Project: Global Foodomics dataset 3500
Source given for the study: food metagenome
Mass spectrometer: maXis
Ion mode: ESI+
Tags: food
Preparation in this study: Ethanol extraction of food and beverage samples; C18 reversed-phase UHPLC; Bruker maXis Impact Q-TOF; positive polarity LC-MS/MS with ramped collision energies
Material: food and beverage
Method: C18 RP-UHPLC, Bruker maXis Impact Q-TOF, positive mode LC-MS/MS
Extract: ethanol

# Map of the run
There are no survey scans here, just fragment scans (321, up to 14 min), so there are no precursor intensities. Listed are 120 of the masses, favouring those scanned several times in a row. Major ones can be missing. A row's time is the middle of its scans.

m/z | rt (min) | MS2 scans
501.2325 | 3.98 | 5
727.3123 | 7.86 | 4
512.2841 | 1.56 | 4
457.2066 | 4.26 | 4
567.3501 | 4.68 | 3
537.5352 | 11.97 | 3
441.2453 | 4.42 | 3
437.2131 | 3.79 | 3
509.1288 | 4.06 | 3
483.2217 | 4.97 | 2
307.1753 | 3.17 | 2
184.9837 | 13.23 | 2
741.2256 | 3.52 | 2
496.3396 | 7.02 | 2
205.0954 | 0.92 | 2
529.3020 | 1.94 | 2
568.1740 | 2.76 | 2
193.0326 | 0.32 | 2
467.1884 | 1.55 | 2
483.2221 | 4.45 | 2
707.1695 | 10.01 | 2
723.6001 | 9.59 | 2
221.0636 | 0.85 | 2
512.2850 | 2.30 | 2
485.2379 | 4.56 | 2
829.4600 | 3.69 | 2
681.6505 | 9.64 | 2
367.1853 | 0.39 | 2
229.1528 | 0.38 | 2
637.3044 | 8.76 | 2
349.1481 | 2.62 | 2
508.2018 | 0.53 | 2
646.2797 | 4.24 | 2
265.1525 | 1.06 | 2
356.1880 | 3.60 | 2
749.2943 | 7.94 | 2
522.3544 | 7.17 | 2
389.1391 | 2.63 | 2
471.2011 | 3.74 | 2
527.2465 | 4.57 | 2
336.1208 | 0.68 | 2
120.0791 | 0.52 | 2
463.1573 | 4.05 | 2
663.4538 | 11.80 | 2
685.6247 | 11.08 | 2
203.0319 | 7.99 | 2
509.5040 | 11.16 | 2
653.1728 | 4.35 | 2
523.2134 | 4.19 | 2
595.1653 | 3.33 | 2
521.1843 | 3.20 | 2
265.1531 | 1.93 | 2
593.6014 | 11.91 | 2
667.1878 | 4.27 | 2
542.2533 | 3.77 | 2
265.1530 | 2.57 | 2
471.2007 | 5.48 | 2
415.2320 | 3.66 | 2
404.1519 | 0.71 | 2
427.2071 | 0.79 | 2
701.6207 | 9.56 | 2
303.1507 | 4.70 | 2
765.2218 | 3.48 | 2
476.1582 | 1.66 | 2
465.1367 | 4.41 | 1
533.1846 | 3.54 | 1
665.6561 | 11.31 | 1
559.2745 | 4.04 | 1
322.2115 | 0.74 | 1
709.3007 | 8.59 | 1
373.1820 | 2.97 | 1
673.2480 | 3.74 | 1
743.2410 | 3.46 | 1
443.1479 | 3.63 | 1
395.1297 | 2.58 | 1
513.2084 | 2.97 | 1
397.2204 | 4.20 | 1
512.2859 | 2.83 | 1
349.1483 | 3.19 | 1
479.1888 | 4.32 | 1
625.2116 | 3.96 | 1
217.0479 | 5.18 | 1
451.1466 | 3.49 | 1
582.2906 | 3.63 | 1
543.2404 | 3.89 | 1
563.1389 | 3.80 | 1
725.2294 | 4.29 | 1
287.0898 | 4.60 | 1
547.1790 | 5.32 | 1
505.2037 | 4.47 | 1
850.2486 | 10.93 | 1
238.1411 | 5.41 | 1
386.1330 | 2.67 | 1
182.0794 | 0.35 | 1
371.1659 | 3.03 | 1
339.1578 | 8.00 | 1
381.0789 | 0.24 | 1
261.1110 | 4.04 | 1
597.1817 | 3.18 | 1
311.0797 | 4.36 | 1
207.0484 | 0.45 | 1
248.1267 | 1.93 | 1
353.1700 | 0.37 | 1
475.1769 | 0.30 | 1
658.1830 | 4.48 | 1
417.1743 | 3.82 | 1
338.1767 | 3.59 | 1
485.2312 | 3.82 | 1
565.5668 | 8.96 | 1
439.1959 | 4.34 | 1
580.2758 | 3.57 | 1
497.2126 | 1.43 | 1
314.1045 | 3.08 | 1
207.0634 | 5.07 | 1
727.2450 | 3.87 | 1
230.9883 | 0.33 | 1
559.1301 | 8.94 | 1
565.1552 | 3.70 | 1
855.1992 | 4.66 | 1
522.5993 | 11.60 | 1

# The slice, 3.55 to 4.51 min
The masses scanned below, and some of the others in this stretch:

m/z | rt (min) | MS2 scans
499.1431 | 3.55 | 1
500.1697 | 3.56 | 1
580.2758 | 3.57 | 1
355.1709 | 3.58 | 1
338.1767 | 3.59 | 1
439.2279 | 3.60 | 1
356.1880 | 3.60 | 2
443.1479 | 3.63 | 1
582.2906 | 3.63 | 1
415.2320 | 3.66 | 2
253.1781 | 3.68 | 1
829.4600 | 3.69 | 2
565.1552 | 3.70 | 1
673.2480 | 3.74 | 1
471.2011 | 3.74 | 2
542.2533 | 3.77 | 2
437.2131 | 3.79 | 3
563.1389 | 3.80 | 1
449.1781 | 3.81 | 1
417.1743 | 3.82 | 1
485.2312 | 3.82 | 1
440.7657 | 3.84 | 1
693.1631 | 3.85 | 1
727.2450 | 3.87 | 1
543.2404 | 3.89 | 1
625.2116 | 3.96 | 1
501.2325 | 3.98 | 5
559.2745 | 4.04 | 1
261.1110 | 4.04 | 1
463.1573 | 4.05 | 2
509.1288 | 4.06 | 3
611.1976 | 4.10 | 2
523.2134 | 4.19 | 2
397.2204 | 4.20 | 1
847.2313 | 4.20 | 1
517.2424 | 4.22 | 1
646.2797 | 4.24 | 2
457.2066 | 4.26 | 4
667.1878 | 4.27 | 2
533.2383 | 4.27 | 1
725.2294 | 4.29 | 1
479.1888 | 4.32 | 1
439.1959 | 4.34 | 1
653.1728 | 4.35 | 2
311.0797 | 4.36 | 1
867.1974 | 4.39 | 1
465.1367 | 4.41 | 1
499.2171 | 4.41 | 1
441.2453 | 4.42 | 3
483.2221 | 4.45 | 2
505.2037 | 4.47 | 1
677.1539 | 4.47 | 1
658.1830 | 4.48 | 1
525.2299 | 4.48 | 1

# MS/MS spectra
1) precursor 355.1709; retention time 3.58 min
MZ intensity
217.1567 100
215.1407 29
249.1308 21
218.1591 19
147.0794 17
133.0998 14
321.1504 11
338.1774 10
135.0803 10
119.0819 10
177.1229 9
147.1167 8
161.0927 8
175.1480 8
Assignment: Likely formula C16H28O7 ([M+Na]+, ion C16H28NaO7+). A better scan would help confirm this.
Annotated peaks: 249.1308 C11H21O6+; 217.1567 C15H21O+; 177.1229 C10H18NaO+; 175.1480 C13H19+; 147.1167 C11H15+; 147.0794 C10H11O+; 135.0803 C9H11O+; 133.0998 C10H13+

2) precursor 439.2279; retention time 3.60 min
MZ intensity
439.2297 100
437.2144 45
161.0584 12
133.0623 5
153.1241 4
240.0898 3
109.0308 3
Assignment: Ion formula probably C21H36NaO8+. Another ion of the same compound would help confirm this.

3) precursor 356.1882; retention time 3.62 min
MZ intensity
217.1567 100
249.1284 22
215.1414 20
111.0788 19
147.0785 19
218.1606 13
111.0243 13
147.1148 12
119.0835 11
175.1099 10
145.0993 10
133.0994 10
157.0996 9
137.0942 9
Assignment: Ion formula C18H30NO4S+; adduct and structure open.
Annotated peaks: 249.1284 C15H21OS+; 217.1567 C15H21O+; 215.1414 C15H19O+; 175.1099 C12H15O+; 157.0996 C12H13+; 147.1148 C11H15+; 147.0785 C10H11O+; 145.0993 C11H13+; 137.0942 C9H13O+; 133.0994 C10H13+; 119.0835 C9H11+; 111.0788 C7H11O+; 111.0243 C6H7S+

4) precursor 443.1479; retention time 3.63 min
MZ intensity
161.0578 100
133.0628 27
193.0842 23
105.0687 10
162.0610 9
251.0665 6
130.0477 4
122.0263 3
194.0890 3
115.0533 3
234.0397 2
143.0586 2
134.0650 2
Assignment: Likely formula C19H26N2O8S ([M+H]+, ion C19H27N2O8S+). Likely class: Carboxylic acids and derivatives.
Chance of each structure for C19H26N2O8S [M+H]+: N-gamma-glutamyl-S-sinapyl-cysteine, COc1cc(C=CCSCC(NC(=O)CCC(N)C(=O)O)C(=O)O)cc(OC)c1O (27%); not listed (73%)
Annotated peaks: 193.0842 C11H13O3+; 161.0578 C10H9O2+; 133.0628 C9H9O+; 105.0687 C8H9+

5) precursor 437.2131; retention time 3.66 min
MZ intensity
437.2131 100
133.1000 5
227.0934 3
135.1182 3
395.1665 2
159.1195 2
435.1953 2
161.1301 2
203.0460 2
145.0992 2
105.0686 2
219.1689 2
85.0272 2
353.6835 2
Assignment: Likely formula C21H34O8 ([M+Na]+, ion C21H34NaO8+). Likely class: Prenol lipids. Another ion of the same compound would help confirm this.
Annotated peaks: 437.2131 C21H34NaO8+ precursor; 395.1665 C18H28NaO8+ loss of C3H6; 219.1689 C13H24NaO+; 145.0992 C11H13+; 133.1000 C10H13+; 105.0686 C8H9+; 85.0272 C4H5O2+

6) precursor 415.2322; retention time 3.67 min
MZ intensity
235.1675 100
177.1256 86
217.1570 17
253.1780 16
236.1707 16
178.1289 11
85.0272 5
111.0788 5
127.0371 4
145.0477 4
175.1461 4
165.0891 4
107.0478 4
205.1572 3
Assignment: Likely formula C21H34O8 ([M+H]+, ion C21H35O8+). Likely class: Prenol lipids.
Annotated peaks: 253.1780 C15H25O3+; 235.1675 C15H23O2+; 217.1570 C15H21O+; 177.1256 C12H17O+; 145.0477 C6H9O4+; 127.0371 C6H7O3+; 111.0788 C7H11O+; 85.0272 C4H5O2+

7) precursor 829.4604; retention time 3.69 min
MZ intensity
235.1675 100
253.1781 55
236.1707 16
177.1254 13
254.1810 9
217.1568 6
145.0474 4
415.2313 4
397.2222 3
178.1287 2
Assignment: Comes out with scan 6, and the two masses fit one molecule, C21H34O8, as [M+H]+ there and [2M+H]+ here. That would make the ion C42H69O16+.
Annotated peaks: 415.2313 C21H35O8+; 253.1781 C15H25O3+; 235.1675 C15H23O2+; 217.1568 C15H21O+; 177.1254 C12H17O+; 145.0474 C6H9O4+

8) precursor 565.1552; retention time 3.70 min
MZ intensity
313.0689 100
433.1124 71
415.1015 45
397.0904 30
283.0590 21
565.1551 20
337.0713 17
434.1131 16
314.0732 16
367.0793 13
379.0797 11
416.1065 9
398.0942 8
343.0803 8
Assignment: Likely formula C26H28O14 ([M+H]+, ion C26H29O14+). Likely class: Flavonoids.
Chance of each structure for C26H28O14 [M+H]+: Isovitexin 2''-O-arabinoside, O=c1cc(-c2ccc(O)cc2)oc2cc(O)c(C3OC(CO)C(O)C(O)C3OC3OCC(O)C(O)C3O)c(O)c12 (10%); O=c1cc(-c2ccc(O)cc2)oc2c(C3OC(CO)C(O)C(O)C3OC3OCC(O)C(O)C3O)c(O)cc(O)c12 (6%); O=c1cc(-c2ccc(O)cc2)oc2c(C3OC(CO)C(O)C(O)C3OC3OC(CO)C(O)C3O)c(O)cc(O)c12 (4%); not listed (80%)
Annotated peaks: 565.1551 C26H29O14+ precursor; 433.1124 C21H21O10+; 379.0797 C14H19O12+; 337.0713 C12H17O11+; 313.0689 C17H13O6+; 283.0590 C16H11O5+

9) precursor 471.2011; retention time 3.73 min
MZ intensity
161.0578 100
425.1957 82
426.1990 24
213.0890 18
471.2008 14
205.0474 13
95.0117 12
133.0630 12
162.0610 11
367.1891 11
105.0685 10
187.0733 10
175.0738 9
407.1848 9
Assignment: [M+H]+ of C26H30O8: Limonin, CC1(C)OC2CC(=O)OCC23C1CC(=O)C1(C)C3CCC2(C)C(c3ccoc3)OC(=O)C3OC321, or an isomer much like it.
Chance of each structure for C26H30O8 [M+H]+: Limonin, CC1(C)OC2CC(=O)OCC23C1CC(=O)C1(C)C3CCC2(C)C(c3ccoc3)OC(=O)C3OC321 (43%); not listed (57%)
Annotated peaks: 471.2008 C26H31O8+ precursor; 425.1957 C25H29O6+ loss of CH2O2; 407.1848 C25H27O5+ loss of CH2O2 + H2O; 367.1891 C23H27O4+; 213.0890 C14H13O2+; 205.0474 C11H9O4+; 187.0733 C12H11O2+; 175.0738 C11H11O2+; 161.0578 C10H9O2+; 133.0630 C9H9O+; 105.0685 C8H9+; 95.0117 C5H3O2+

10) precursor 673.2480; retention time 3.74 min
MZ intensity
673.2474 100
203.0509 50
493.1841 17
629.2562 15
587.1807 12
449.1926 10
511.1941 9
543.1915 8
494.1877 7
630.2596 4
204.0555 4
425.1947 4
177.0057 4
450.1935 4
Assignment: Tentatively CC1(C)OC2CC(=O)OCC23C1CC(=O)C1(C)C3CCC(C)(C(OC2OC(CO)C(O)C(O)C2O)c2ccoc2)C12OC2C(=O)O or a related isomer (C32H42O14, [M+Na]+). Likely class: Prenol lipids.
Annotated peaks: 629.2562 C31H42NaO12+ loss of CO2

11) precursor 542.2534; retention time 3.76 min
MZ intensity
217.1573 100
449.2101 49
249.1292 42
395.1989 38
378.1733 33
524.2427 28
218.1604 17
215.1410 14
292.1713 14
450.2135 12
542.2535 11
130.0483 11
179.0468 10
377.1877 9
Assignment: Likely formula C25H39N3O8S ([M+H]+, ion C25H40N3O8S+). Likely class: Carboxylic acids and derivatives.
Annotated peaks: 542.2535 C25H40N3O8S+ precursor; 524.2427 C25H38N3O7S+ loss of H2O; 215.1410 C15H19O+; 130.0483 C5H8NO3+

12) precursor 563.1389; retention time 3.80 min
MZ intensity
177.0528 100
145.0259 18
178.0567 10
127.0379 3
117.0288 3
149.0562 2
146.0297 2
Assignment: Ion formula probably C26H27O14+.
Chance of each structure for C26H26O14 [M+H]+: COc1cc(C=CC(=O)OC(C(=O)O)C(O)C(OC(=O)C=Cc2ccc(O)c(OC)c2)C(O)C(=O)O)ccc1O (26%); COc1cc(C=CC(=O)OC(C(=O)O)C(O)C(O)C(OC(=O)C=Cc2ccc(O)c(OC)c2)C(=O)O)ccc1O (in silico) (9%); not listed (65%)
Annotated peaks: 177.0528 C10H9O3+; 145.0259 C9H5O2+

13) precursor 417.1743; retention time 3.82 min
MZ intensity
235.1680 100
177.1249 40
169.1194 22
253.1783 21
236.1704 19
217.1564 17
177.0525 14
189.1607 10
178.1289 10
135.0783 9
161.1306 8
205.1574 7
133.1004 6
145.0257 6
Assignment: Ion formula C19H29O10+; adduct and structure open. A better scan would help confirm this.
Annotated peaks: 253.1783 C15H25O3+; 235.1680 C15H23O2+; 217.1564 C15H21O+; 205.1574 C14H21O+; 189.1607 C14H21+; 177.1249 C12H17O+; 177.0525 C10H9O3+; 169.1194 C10H17O2+; 161.1306 C12H17+; 145.0257 C9H5O2+; 135.0783 C9H11O+; 133.1004 C10H13+

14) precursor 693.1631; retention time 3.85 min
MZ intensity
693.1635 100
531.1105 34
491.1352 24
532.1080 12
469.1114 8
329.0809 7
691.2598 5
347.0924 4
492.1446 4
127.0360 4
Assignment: Ion formula probably C29H34NaO18+. A better scan would help confirm this.
Chance of each structure for C29H34O18 [M+Na]+: COc1cc(-c2oc3cc(O)c(OC)c(O)c3c(=O)c2OC2OC(COC3OC(CO)C(O)C(O)C3O)C(O)C(O)C2O)ccc1O (6%); COc1cc(-c2oc3cc(O)cc(O)c3c(=O)c2OC2OC(COC3OC(CO)C(O)C(O)C3O)C(O)C(O)C2O)cc(OC)c1O (4%); not listed (90%)

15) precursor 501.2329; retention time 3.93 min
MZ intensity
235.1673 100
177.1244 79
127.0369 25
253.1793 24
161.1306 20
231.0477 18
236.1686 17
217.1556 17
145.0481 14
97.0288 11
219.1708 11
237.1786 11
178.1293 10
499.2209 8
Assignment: Likely formula C24H36O11 ([M+H]+, ion C24H37O11+).
Annotated peaks: 253.1793 C15H25O3+; 235.1673 C15H23O2+; 231.0477 C9H11O7+; 219.1708 C15H23O+; 217.1556 C15H21O+; 177.1244 C12H17O+; 161.1306 C12H17+; 145.0481 C6H9O4+; 127.0369 C6H7O3+; 97.0288 C5H5O2+

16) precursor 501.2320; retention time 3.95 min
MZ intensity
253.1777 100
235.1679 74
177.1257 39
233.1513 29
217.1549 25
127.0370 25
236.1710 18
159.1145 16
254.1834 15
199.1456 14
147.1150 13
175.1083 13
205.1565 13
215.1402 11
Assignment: Ion formula C24H37O11+; adduct and structure open.
Annotated peaks: 253.1777 C15H25O3+; 235.1679 C15H23O2+; 233.1513 C15H21O2+; 217.1549 C15H21O+; 215.1402 C15H19O+; 205.1565 C14H21O+; 199.1456 C15H19+; 177.1257 C12H17O+; 175.1083 C12H15O+; 159.1145 C12H15+; 147.1150 C11H15+; 127.0370 C6H7O3+

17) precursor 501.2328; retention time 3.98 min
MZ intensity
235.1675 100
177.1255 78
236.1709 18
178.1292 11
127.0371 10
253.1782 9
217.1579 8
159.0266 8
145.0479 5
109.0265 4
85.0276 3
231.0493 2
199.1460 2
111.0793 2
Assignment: Ion formula C24H37O11+; adduct and structure open.
Annotated peaks: 253.1782 C15H25O3+; 235.1675 C15H23O2+; 217.1579 C15H21O+; 177.1255 C12H17O+; 159.0266 C6H7O5+; 145.0479 C6H9O4+; 127.0371 C6H7O3+

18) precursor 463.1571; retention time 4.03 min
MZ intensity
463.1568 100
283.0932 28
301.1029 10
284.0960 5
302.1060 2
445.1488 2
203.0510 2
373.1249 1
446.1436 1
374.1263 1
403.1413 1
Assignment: Likely formula C21H28O10 ([M+Na]+, ion C21H28NaO10+).
Chance of each structure for C21H28O10 [M+Na]+: COc1ccc2ccc(=O)oc2c1CC(O)C(C)(C)OC1OC(CO)C(O)C(O)C1O (18%); not listed (82%)
Annotated peaks: 463.1568 C21H28NaO10+ precursor; 283.0932 C15H16NaO4+

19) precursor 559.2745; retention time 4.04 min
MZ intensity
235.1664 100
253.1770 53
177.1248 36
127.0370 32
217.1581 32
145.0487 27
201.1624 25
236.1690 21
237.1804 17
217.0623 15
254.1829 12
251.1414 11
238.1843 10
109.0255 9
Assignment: Likely formula C27H42O12 ([M+H]+, ion C27H43O12+).
Annotated peaks: 253.1770 C15H25O3+; 251.1414 C18H19O+; 237.1804 C15H25O2+; 235.1664 C15H23O2+; 217.1581 C15H21O+; 217.0623 C16H9O+; 201.1624 C15H21+; 177.1248 C12H17O+; 145.0487 C6H9O4+; 127.0370 C6H7O3+; 109.0255 C6H5O2+

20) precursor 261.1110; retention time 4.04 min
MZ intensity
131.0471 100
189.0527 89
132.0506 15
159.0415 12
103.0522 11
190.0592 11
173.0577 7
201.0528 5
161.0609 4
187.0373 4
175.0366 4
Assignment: Likely formula C15H16O4 ([M+H]+, ion C15H17O4+). Likely class: Coumarins and derivatives.
Chance of each structure: Meranzin, COc1ccc2ccc(=O)oc2c1CC(O)C(C)(C)O as [M+H-H2O]+ (13%); Isomeranzin, COc1ccc2ccc(=O)oc2c1CC(=O)C(C)C as [M+H]+ (9%); Meranzin, COc1ccc2ccc(=O)oc2c1CC1OC1(C)C as [M+H]+ (8%); not listed (70%)
Annotated peaks: 201.0528 C12H9O3+ loss of C3H8O; 189.0527 C11H9O3+ loss of C4H8O; 187.0373 C11H7O3+ loss of C4H10O; 173.0577 C11H9O2+ loss of C4H8O2; 159.0415 C10H7O2+; 131.0471 C9H7O+; 103.0522 C8H7+

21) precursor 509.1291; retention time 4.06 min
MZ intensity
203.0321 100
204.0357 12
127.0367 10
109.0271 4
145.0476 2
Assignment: Tentatively CC(O)(CC(=O)O)CC(=O)OCC1OC(Oc2c3ccoc3cc3oc(=O)ccc23)C(O)C(O)C1O or a related isomer (C23H24O13, [M+H]+).
Annotated peaks: 203.0321 C11H7O4+; 127.0367 C6H7O3+

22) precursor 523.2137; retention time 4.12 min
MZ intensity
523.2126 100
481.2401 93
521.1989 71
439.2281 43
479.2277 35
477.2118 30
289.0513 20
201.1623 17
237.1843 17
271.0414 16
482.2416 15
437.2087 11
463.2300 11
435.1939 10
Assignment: Ion formula C24H36NaO11+; adduct and structure open. A better scan would help confirm this.

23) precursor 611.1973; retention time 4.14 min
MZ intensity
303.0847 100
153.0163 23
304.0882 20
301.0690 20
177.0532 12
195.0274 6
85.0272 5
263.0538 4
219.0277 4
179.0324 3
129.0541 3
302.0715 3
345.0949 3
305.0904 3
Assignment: Tentatively Hesperidin, COc1ccc(C2CC(=O)c3c(O)cc(OC4OC(COC5OC(C)C(O)C(O)C5O)C(O)C(O)C4O)cc3O2)cc1O or a related isomer (C28H34O15, [M+H]+). Likely class: Flavonoids.
Annotated peaks: 303.0847 C16H15O6+; 301.0690 C16H13O6+; 263.0538 C13H11O6+; 195.0274 C9H7O5+; 177.0532 C10H9O3+; 153.0163 C7H5O4+; 85.0272 C4H5O2+

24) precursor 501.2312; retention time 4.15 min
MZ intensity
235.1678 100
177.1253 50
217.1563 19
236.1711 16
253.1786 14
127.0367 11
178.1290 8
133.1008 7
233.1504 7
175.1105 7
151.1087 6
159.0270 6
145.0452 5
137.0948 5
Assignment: Ion formula C24H37O11+; adduct and structure open.
Annotated peaks: 253.1786 C15H25O3+; 235.1678 C15H23O2+; 233.1504 C15H21O2+; 217.1563 C15H21O+; 177.1253 C12H17O+; 175.1105 C12H15O+; 159.0270 C6H7O5+; 151.1087 C10H15O+; 137.0948 C9H13O+; 133.1008 C10H13+; 127.0367 C6H7O3+

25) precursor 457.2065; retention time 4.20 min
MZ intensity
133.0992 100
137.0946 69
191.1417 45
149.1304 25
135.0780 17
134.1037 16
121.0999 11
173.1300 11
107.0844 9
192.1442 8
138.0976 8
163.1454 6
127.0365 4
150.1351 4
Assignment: Ion formula C22H33O10+; adduct and structure open. Likely class: Fatty Acyls.
Annotated peaks: 191.1417 C13H19O+; 173.1300 C13H17+; 163.1454 C12H19+; 149.1304 C11H17+; 137.0946 C9H13O+; 135.0780 C9H11O+; 133.0992 C10H13+; 127.0365 C6H7O3+; 121.0999 C9H13+; 107.0844 C8H11+

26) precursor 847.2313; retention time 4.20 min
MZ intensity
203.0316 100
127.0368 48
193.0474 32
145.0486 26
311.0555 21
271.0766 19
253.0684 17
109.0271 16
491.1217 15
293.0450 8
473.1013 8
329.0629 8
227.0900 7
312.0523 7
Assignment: Likely formula C39H42O21 ([M+H]+, ion C39H43O21+). A better scan would help confirm this.
Chance of each structure for C39H42O21 [M+H]+: Spinacetin 3-(2''-feruloylgentiobioside), COc1cc(C=CC(=O)OC2C(OCC3OC(Oc4c(-c5ccc(O)c(OC)c5)oc5cc(O)c(OC)c(O)c5c4=O)C(O)C(O)C3O)OC(CO)C(O)C2O)ccc1O (15%); not listed (85%)
Annotated peaks: 491.1217 C16H27O17+; 473.1013 C23H21O11+; 329.0629 C17H13O7+; 311.0555 C10H15O11+; 293.0450 C10H13O10+; 271.0766 C12H15O7+; 253.0684 C12H13O6+; 227.0900 C11H15O5+; 203.0316 C11H7O4+; 193.0474 C10H9O4+; 145.0486 C6H9O4+; 127.0368 C6H7O3+; 109.0271 C6H5O2+

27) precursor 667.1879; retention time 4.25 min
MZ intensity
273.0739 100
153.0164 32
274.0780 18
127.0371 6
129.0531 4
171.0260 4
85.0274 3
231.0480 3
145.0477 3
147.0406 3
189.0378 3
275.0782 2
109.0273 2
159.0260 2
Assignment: Likely 6''-O-Malonylnaringin, CC1OC(OC2C(Oc3cc(O)c4c(c3)OC(c3ccc(O)cc3)CC4=O)OC(COC(=O)CC(=O)O)C(O)C2O)C(O)C(O)C1O or a close isomer (C30H34O17, [M+H]+). Likely class: Flavonoids.
Annotated peaks: 273.0739 C15H13O5+; 153.0164 C7H5O4+; 127.0371 C6H7O3+

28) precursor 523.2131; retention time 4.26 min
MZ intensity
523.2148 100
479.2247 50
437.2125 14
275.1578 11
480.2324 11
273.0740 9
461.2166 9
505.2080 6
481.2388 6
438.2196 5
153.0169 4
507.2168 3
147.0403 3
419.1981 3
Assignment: Likely formula C24H36O11 ([M+Na]+, ion C24H36NaO11+).
Annotated peaks: 523.2148 C24H36NaO11+ precursor; 479.2247 C23H36NaO9+ loss of CO2; 275.1578 C15H24NaO3+; 273.0740 C15H13O5+; 153.0169 C7H5O4+; 147.0403 C7H8NaO2+

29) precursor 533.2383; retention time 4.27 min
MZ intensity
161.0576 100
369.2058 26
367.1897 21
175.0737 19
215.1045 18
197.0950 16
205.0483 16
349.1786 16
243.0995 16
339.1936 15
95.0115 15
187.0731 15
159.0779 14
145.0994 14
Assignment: Tentatively Nomilinic acid, CC(=O)OC(CC(=O)O)C1(C)C(C(C)(C)O)CC(=O)C2(C)C1CCC1(C)C(c3ccoc3)OC(=O)C3OC312 or a related isomer (C28H36O10, [M+H]+).
Chance of each structure for C28H36O10 [M+H]+: Nomilinic acid, CC(=O)OC(CC(=O)O)C1(C)C(C(C)(C)O)CC(=O)C2(C)C1CCC1(C)C(c3ccoc3)OC(=O)C3OC312 (47%); CC(=O)OC(C)(C)C1C(=O)CC2(C)C(CCC3(C)C(c4ccoc4)OC(=O)C4OC432)C1(C)C(O)CC(=O)O (6%); CC(=O)OC1CC2C(C)(C)OC(=O)CC(O)C2(C)C2C(O)CC3(C)C(c4ccoc4)OC(=O)C4OC43C12C (5%); not listed (42%)
Annotated peaks: 243.0995 C15H15O3+; 215.1045 C14H15O2+; 205.0483 C11H9O4+; 197.0950 C14H13O+; 187.0731 C12H11O2+; 175.0737 C11H11O2+; 161.0576 C10H9O2+; 159.0779 C11H11O+; 145.0994 C11H13+; 95.0115 C5H3O2+

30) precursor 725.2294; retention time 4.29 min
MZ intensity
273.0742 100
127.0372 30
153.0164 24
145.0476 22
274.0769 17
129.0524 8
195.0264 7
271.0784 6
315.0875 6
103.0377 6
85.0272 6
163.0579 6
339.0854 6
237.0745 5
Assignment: Tentatively Melitidin, CC1OC(OC2C(Oc3cc(O)c4c(c3)OC(c3ccc(O)cc3)CC4=O)OC(COC(=O)CC(C)(O)CC(=O)O)C(O)C2O)C(O)C(O)C1O or a related isomer (C33H40O18, [M+H]+). Likely class: Flavonoids.
Annotated peaks: 315.0875 C10H19O11+; 273.0742 C15H13O5+; 271.0784 C12H15O7+; 237.0745 C12H13O5+; 195.0264 C9H7O5+; 163.0579 C6H11O5+; 153.0164 C7H5O4+; 145.0476 C6H9O4+; 129.0524 C6H9O3+; 127.0372 C6H7O3+; 103.0377 C4H7O3+; 85.0272 C4H5O2+

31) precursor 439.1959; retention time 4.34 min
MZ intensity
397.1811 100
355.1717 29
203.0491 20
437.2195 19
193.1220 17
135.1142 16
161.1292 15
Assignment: Ion formula probably C22H31O9+. A better scan would help confirm this.
Annotated peaks: 397.1811 C20H29O8+ loss of C2H2O; 355.1717 C18H27O7+ loss of C4H4O2; 193.1220 C12H17O2+; 161.1292 C12H17+; 135.1142 C10H15+

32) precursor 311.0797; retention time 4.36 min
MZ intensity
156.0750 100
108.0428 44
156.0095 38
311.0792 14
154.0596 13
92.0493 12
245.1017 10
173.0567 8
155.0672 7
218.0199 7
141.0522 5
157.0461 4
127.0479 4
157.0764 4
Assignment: [M+H]+ of C12H14N4O4S, probably Sulfadimethoxine, COc1cc(NS(=O)(=O)c2ccc(N)cc2)nc(OC)n1. Likely class: Benzene and substituted derivatives.
Chance of each structure for C12H14N4O4S [M+H]+: Sulfadimethoxine, COc1cc(NS(=O)(=O)c2ccc(N)cc2)nc(OC)n1 (79%); sulphamoprine, COc1cc(OC)nc(NS(=O)(=O)c2ccc(N)cc2)n1 (9%); Sulfadoxine, COc1ncnc(NS(=O)(=O)c2ccc(N)cc2)c1OC (5%); not listed (7%)
Annotated peaks: 311.0792 C12H15N4O4S+ precursor; 245.1017 C12H13N4O2+ loss of H2O2S; 218.0199 C6H8N3O4S+ (piece *S(=O)(=O)Nc1cc(OC)nc(OC)n1); 156.0750 C6H10N3O2+ (piece *Nc1cc(OC)nc(OC)n1); 156.0095 C6H6NO2S+ (piece *S(=O)(=O)c1ccc(N)cc1); 154.0596 C6H8N3O2+ (piece *Nc1cc(OC)nc(OC)n1); 141.0522 C7H9O3+; 108.0428 C6H6NO+; 92.0493 C6H6N+ (piece *c1ccc(N)cc1)

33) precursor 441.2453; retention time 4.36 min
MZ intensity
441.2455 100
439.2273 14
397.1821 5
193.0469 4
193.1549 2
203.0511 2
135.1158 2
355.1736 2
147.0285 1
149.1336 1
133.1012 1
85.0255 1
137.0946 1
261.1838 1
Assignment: Ion formula C21H38NaO8+; adduct and structure open. A better scan would help confirm this.

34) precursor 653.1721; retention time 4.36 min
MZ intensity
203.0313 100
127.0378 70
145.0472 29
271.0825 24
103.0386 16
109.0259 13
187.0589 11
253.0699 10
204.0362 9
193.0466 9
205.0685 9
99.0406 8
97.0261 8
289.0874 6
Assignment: Likely formula C29H32O17 ([M+H]+, ion C29H33O17+). Likely class: Saccharolipids.
Annotated peaks: 289.0874 C12H17O8+; 253.0699 C12H13O6+; 205.0685 C8H13O6+; 203.0313 C11H7O4+; 193.0466 C10H9O4+; 187.0589 C8H11O5+; 145.0472 C6H9O4+; 127.0378 C6H7O3+; 109.0259 C6H5O2+; 103.0386 C4H7O3+; 97.0261 C5H5O2+

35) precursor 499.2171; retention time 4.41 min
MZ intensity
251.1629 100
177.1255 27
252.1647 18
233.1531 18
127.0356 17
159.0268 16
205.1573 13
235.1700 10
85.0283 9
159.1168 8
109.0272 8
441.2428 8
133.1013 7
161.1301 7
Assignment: Likely formula C22H36O11 ([M+Na]+, ion C22H36NaO11+). A better scan would help confirm this.
Chance of each structure for C22H36O11 [M+Na]+: CC(O)(CC(=O)O)CC(=O)OCC1OC(OC2CC3C(O)CC2(C)C3(C)C)C(O)C(O)C1O (15%); not listed (85%)
Annotated peaks: 251.1629 C15H23O3+; 233.1531 C15H21O2+; 205.1573 C14H21O+; 177.1255 C12H17O+; 159.1168 C12H15+; 159.0268 C6H7O5+; 133.1013 C10H13+; 127.0356 C4H8NaO3+; 109.0272 C6H5O2+; 85.0283 C4H5O2+

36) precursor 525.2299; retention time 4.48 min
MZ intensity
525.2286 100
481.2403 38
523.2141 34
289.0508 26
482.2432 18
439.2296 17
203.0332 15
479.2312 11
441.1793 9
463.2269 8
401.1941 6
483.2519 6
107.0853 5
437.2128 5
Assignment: Ion formula probably C24H38NaO11+.
Annotated peaks: 525.2286 C24H38NaO11+ precursor; 481.2403 C23H38NaO9+ loss of CO2; 463.2269 C23H36NaO8+ loss of CH2O3; 203.0332 C11H7O4+; 107.0853 C8H11+

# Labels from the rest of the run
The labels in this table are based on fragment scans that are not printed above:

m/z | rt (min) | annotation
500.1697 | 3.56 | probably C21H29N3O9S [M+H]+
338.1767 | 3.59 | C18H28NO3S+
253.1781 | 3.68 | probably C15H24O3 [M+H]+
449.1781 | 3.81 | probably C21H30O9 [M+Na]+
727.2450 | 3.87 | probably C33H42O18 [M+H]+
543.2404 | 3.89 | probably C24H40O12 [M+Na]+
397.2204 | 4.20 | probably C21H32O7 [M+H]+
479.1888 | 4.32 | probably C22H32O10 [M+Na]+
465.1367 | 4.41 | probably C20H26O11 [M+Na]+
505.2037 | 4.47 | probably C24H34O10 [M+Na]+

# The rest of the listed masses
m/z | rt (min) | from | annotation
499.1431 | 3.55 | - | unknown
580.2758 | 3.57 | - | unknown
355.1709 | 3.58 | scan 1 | probably C16H28O7 [M+Na]+
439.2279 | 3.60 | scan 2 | tentatively C21H36NaO8+
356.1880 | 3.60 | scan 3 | C18H30NO4S+
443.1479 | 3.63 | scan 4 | probably C19H26N2O8S [M+H]+
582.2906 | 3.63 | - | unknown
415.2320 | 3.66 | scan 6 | probably C21H34O8 [M+H]+
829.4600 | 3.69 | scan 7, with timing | probably [2M+H]+ of the molecule that gives 415.2320 (C21H34O8)
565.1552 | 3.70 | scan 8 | probably C26H28O14 [M+H]+
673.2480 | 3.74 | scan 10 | tentatively CC1(C)OC2CC(=O)OCC23C1CC(=O)C1(C)C3CCC(C)(C(OC2OC(CO)C(O)C(O)C2O)c2ccoc2)C12OC2C(=O)O or an isomer, C32H42O14 [M+Na]+
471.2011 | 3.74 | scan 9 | Limonin or an isomer, C26H30O8 [M+H]+
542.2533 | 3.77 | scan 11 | probably C25H39N3O8S [M+H]+
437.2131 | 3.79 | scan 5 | probably C21H34O8 [M+Na]+
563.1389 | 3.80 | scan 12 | tentatively C26H27O14+
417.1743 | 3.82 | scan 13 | probably C19H29O10+
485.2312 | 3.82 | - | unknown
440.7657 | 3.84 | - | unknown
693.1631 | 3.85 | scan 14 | tentatively C29H34NaO18+
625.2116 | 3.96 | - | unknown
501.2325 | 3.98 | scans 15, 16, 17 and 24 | probably C24H36O11 [M+H]+
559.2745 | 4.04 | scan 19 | probably C27H42O12 [M+H]+
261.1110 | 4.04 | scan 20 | probably C15H16O4 [M+H]+
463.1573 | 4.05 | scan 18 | probably C21H28O10 [M+Na]+
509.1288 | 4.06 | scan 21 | tentatively CC(O)(CC(=O)O)CC(=O)OCC1OC(Oc2c3ccoc3cc3oc(=O)ccc23)C(O)C(O)C1O or an isomer, C23H24O13 [M+H]+
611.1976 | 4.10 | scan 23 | tentatively Hesperidin or an isomer, C28H34O15 [M+H]+
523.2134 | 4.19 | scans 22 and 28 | probably C24H36O11 [M+Na]+
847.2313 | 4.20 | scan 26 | probably C39H42O21 [M+H]+
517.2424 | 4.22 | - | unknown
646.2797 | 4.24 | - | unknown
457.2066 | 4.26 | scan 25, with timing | probably [M+H]+ of the molecule that gives 479.1888 (C22H32O10)
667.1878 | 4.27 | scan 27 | likely 6''-O-Malonylnaringin or an isomer, C30H34O17 [M+H]+
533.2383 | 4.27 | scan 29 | tentatively Nomilinic acid or an isomer, C28H36O10 [M+H]+
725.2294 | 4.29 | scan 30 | tentatively Melitidin or an isomer, C33H40O18 [M+H]+
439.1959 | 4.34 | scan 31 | tentatively C22H31O9+
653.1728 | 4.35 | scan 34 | probably C29H32O17 [M+H]+
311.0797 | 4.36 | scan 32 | likely Sulfadimethoxine, C12H14N4O4S [M+H]+, often an added standard
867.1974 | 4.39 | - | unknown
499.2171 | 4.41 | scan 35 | probably C22H36O11 [M+Na]+
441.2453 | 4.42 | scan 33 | probably C21H38NaO8+
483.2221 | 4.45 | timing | probably [M+H]+ of the molecule that gives 505.2037 (C24H34O10)
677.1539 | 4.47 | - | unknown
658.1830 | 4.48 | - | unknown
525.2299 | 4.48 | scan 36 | tentatively C24H38NaO11+

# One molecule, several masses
- At 3.66 min, 2 masses probably come from one molecule, C21H34O8: 415.2320 [M+H]+ and 829.4600 [2M+H]+.
- At 4.32 min, 2 masses probably come from one molecule, C22H32O10: 479.1888 [M+Na]+ and 457.2066 [M+H]+.
- At 4.47 min, 2 masses probably come from one molecule, C24H34O10: 505.2037 [M+Na]+ and 483.2221 [M+H]+.